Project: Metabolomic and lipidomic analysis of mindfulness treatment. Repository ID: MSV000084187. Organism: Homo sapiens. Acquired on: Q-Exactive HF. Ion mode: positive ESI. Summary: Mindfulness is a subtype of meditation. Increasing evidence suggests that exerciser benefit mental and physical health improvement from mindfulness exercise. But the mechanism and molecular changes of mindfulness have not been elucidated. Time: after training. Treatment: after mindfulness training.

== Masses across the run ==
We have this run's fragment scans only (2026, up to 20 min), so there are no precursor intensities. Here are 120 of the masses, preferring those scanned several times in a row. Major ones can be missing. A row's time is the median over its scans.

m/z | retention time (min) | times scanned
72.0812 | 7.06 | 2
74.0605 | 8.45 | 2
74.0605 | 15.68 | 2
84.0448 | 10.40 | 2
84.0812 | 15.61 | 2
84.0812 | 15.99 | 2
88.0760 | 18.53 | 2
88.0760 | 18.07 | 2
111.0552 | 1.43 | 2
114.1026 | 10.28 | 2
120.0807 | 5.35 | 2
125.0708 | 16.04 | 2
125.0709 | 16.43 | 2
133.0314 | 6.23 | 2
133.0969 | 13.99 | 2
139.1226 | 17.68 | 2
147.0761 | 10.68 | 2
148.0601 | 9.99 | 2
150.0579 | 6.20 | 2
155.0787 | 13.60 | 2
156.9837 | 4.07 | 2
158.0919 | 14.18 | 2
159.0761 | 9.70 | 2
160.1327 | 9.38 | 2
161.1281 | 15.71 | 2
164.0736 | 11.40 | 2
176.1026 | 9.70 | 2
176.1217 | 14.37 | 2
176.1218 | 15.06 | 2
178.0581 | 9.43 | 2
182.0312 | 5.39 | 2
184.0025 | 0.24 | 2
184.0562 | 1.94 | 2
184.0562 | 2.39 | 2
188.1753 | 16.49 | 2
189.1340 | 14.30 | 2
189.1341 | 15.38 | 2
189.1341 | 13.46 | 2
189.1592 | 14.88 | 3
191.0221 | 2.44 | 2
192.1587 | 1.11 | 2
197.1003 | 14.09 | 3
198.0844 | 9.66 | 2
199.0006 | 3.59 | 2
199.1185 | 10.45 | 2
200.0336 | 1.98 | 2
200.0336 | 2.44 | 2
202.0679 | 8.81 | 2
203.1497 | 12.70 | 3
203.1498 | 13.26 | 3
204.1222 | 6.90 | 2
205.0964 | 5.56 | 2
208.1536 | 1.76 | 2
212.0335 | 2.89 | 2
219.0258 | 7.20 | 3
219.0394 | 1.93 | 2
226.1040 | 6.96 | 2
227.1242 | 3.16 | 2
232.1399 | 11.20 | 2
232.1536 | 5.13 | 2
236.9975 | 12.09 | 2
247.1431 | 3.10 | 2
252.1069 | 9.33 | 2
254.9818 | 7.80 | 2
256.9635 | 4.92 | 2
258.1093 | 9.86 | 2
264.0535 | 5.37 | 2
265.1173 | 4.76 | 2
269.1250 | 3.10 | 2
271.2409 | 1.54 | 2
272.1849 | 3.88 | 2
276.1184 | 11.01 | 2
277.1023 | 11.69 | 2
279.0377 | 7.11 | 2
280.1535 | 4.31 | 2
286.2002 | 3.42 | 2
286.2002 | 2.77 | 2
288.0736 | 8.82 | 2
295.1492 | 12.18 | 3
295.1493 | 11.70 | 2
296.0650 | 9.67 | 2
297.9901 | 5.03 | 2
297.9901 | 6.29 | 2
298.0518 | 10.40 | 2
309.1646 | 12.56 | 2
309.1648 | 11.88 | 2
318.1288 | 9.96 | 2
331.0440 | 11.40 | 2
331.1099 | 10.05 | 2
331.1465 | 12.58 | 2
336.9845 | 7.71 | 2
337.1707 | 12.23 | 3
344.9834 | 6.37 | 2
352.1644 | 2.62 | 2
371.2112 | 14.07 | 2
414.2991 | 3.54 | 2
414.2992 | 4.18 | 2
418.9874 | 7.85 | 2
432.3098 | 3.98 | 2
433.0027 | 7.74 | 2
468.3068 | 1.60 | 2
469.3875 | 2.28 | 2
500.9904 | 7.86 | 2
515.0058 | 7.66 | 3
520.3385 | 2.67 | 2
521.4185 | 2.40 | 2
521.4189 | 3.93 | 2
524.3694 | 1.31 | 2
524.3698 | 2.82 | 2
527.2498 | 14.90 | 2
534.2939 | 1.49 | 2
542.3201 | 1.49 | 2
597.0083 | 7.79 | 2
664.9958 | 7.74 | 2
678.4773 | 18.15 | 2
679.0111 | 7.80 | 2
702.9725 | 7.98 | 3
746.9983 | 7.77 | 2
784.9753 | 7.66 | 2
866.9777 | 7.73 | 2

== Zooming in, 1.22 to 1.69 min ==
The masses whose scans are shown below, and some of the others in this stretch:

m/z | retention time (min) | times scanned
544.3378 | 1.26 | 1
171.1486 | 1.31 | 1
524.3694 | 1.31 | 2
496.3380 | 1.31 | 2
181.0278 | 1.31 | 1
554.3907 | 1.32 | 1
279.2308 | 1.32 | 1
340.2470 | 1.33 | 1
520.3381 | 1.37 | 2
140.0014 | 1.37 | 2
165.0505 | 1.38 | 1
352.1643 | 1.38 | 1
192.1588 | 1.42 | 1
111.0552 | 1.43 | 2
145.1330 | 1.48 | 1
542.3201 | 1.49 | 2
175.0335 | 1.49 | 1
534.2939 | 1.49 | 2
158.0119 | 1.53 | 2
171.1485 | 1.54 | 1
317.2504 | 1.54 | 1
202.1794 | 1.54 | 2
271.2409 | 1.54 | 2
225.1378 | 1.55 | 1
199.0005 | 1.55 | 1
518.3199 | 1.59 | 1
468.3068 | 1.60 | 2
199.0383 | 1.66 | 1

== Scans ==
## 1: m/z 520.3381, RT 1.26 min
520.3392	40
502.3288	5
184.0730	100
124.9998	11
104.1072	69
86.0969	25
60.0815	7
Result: Level 3: LPC 18:2 | C26H50NO7P | [M+H]+.

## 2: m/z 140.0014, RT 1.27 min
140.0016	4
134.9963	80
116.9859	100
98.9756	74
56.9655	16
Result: Reads as inorganic or metal-containing ion. Estimated probability 0.80.

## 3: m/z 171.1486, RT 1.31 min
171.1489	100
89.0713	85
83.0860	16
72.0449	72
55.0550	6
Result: Assigned product ions: 89.0713 C3H9N2O+, 83.0860 C6H11+, 72.0449 C3H6NO+, 55.0550 C4H7+. Ion C9H19N2O+, likely [M+H]+ of C9H18N2O; structure open. Estimated probability 0.91.
Possible structures for C9H18N2O [M+H]+ (probability):
  3-Cyclohexyl-1,1-dimethylurea, CN(C)C(=O)NC1CCCCC1: 0.28
  something else: 0.72

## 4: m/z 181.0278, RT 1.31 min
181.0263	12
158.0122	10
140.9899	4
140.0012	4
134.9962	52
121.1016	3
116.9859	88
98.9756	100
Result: Probably not a sample metabolite as such: calcium adduct ion, CaC6H9N2O2+. Estimated probability 0.89.

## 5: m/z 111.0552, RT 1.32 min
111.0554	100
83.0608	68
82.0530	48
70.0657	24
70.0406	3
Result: Likely Imidazole-4-acetaldehyde, O=CCc1c[nH]cn1 (C5H6N2O, [M+H]+). Estimated probability 0.72. Class: Azoles.
Possible structures for C5H6N2O [M+H]+ (probability):
  Imidazole-4-acetaldehyde, O=CCc1c[nH]cn1: 0.72
  something else: 0.28

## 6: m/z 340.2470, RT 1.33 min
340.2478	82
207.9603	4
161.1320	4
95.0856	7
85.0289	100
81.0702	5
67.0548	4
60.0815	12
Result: Assigned ions: 161.1320 C12H17+, 95.0856 C7H11+, 85.0289 C4H5O2+, 81.0702 C6H9+, 60.0815 C3H10N+. Level 3: CAR 12:2 | C19H33NO4 | [M+H]+.

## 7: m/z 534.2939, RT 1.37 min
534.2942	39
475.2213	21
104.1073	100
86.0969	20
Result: Probably LPC 16:0, C24H50NO7P, as [M+K]+. Estimated probability 0.83.

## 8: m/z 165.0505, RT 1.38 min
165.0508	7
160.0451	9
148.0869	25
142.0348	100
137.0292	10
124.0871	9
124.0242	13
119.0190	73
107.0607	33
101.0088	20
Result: Probably not a sample metabolite as such: magnesium adduct ion, MgC6H9N2O2+. Estimated probability 0.51.

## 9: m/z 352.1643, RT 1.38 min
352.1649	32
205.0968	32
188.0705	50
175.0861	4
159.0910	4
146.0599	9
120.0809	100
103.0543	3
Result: Level 2: H-phe-trp-oh | C20H21N3O3 | [M+H]+ | O=C(O)C(Cc1c[nH]c2ccccc12)NC(=O)C(N)Cc1ccccc1. (Carboxylic acids and derivatives)

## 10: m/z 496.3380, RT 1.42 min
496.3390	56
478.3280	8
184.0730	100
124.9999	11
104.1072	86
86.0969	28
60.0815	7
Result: Assigned product ions: 184.0730 C5H15NO4P+, 104.1072 C5H14NO+, 86.0969 C5H12N+. Lipid: LPC 16:0 (C24H50NO7P, [M+H]+).

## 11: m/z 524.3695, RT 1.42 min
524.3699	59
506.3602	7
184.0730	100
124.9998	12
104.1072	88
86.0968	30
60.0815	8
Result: Fragments are those of a lysophosphatidylcholine. Mass fits LPC 18:0, C26H54NO7P, as [M+H]+.

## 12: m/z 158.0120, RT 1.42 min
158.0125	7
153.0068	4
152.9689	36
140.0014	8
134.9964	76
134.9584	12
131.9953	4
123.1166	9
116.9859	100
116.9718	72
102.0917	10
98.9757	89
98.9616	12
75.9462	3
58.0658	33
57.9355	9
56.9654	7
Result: Reads as inorganic or metal-containing ion. Estimated probability 0.80.

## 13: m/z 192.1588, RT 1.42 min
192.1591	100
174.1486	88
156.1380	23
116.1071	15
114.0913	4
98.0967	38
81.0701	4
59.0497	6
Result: Assigned product ions: 174.1486 C9H20NO2+, 156.1380 C9H18NO+, 98.0967 C6H12N+. [M+H]+ of Triisopropanolamine (C9H21NO3); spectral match. CC(O)CN(CC(C)O)CC(C)O

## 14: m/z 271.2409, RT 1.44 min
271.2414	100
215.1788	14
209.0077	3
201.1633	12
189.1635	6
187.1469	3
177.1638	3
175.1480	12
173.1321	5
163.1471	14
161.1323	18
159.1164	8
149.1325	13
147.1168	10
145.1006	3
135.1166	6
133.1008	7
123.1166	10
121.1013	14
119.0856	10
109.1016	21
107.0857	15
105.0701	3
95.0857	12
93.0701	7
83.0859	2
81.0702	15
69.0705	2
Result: Composition C20H31+; not identified further. Estimated probability 1.00.

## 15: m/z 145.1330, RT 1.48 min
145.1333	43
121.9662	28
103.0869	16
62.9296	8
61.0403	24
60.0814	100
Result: Assigned product ions: 103.0869 C4H11N2O+, 60.0814 C3H10N+. [M+H]+ of C7H16N2O; a weak lead is 1,3-Dipropan-2-ylurea, CC(C)NC(=O)NC(C)C or something close to it. Estimated probability 0.63. Class: Organic carbonic acids and derivatives.
Possible structures for C7H16N2O [M+H]+ (probability):
  1,3-Dipropan-2-ylurea, CC(C)NC(=O)NC(C)C: 0.40
  something else: 0.60

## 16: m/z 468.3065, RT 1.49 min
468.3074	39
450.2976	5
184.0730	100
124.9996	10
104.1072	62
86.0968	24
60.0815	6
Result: Fragments are those of a lysophosphatidylcholine. Mass fits LPC 14:0, C22H46NO7P, as [M+H]+.

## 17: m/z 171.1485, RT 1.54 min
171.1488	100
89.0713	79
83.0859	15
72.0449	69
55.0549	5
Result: Ion C9H19N2O+, likely [M+H]+ of C9H18N2O; structure open. Estimated probability 0.91.
Possible structures for C9H18N2O [M+H]+ (probability):
  3-Cyclohexyl-1,1-dimethylurea, CN(C)C(=O)NC1CCCCC1: 0.28
  something else: 0.72

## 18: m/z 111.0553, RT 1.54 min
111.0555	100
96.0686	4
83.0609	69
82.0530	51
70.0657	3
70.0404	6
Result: Likely Imidazole-4-acetaldehyde, O=CCc1c[nH]cn1 (C5H6N2O, [M+H]+). Estimated probability 0.81. Class: Azoles.
Possible structures for C5H6N2O [M+H]+ (probability):
  Imidazole-4-acetaldehyde, O=CCc1c[nH]cn1: 0.81
  something else: 0.19

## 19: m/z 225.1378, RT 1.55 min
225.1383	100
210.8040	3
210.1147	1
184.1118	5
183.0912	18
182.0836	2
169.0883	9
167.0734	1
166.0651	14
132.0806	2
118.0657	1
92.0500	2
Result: Fragments: 183.0912 C12H11N2+, 166.0651 C12H8N+. Ion C15H17N2+, likely [M+H]+ of C15H16N2; structure open. Estimated probability 0.88.

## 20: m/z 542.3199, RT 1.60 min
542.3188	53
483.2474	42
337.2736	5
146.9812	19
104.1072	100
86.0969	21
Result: Ion C26H50NNaO7P+, likely [M+Na]+ of C26H50NO7P; structure open. Estimated probability 0.97. Class: Glycerophospholipids.

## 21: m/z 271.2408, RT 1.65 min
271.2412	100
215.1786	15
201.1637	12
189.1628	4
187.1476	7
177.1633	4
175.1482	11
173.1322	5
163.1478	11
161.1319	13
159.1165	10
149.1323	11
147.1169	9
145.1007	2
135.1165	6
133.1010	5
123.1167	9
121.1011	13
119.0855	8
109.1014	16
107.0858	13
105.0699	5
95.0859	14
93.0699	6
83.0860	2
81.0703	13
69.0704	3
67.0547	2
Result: Peaks explained: 109.1014 C8H13+, 95.0859 C7H11+. Composition C20H31+; not identified further. Estimated probability 1.00.

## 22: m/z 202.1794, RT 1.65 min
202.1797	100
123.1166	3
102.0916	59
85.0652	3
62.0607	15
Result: [M+H]+ of C11H23NO2; a weak lead is 4-Hydroxy-1-(2-hydroxyethyl)-2,2,6,6-tetramethylpiperidine, CC1(C)CC(O)CC(C)(C)N1CCO or something close to it. Estimated probability 0.53. Class: Piperidines.
Possible structures for C11H23NO2 [M+H]+ (probability):
  4-Hydroxy-1-(2-hydroxyethyl)-2,2,6,6-tetramethylpiperidine, CC1(C)CC(O)CC(C)(C)N1CCO: 0.39
  1-(2-hydroxyethyl)-2,2,5,6-tetramethylpiperidin-4-ol, CC1C(O)CC(C)(C)N(CCO)C1C: 0.04
  1-(2-hydroxyethyl)-2,2,5,5-tetramethylpiperidin-4-ol, CC1(C)CN(CCO)C(C)(C)CC1O: 0.04
  something else: 0.53

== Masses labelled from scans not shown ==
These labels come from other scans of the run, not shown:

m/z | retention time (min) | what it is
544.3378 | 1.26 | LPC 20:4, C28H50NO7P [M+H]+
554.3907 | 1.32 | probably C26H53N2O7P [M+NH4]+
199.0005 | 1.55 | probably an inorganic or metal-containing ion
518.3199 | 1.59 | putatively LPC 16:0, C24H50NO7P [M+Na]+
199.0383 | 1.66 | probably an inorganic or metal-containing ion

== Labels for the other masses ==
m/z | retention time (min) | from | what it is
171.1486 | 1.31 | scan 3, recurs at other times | probably C9H18N2O [M+H]+ (perhaps background, or a peak's tail)
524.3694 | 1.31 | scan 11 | LPC 18:0, C26H54NO7P [M+H]+
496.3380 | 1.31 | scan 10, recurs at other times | LPC 16:0, C24H50NO7P [M+H]+ (perhaps background, or a peak's tail)
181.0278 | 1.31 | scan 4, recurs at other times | probably a calcium adduct ion (perhaps background, or a peak's tail)
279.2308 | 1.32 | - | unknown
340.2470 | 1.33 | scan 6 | CAR 12:2, C19H33NO4 [M+H]+
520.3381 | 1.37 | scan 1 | LPC 18:2, C26H50NO7P [M+H]+
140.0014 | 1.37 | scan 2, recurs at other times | probably an inorganic or metal-containing ion (perhaps background, or a peak's tail)
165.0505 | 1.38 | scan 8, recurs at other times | probably a magnesium adduct ion (perhaps background, or a peak's tail)
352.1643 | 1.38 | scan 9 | putatively H-phe-trp-oh, C20H21N3O3 [M+H]+
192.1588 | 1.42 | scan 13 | putatively Triisopropanolamine, C9H21NO3 [M+H]+, usually a lab contaminant
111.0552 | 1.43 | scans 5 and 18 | likely Imidazole-4-acetaldehyde, C5H6N2O [M+H]+
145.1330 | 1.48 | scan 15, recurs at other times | tentatively 1,3-Dipropan-2-ylurea or an isomer, C7H16N2O [M+H]+, usually a lab contaminant (perhaps background, or a peak's tail)
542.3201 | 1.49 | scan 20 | probably C26H50NO7P [M+Na]+
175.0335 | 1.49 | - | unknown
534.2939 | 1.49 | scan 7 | likely LPC 16:0, C24H50NO7P [M+K]+
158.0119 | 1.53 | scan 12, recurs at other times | probably an inorganic or metal-containing ion (perhaps background, or a peak's tail)
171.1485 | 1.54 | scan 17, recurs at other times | probably C9H18N2O [M+H]+ (perhaps background, or a peak's tail)
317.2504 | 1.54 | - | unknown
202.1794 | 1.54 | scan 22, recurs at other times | tentatively 4-Hydroxy-1-(2-hydroxyethyl)-2,2,6,6-tetramethylpiperidine or an isomer, C11H23NO2 [M+H]+, usually a lab contaminant (perhaps background, or a peak's tail)
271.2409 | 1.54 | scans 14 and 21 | C20H31+
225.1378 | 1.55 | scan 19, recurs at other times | probably C15H16N2 [M+H]+ (perhaps background, or a peak's tail)
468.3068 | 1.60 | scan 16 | LPC 14:0, C22H46NO7P [M+H]+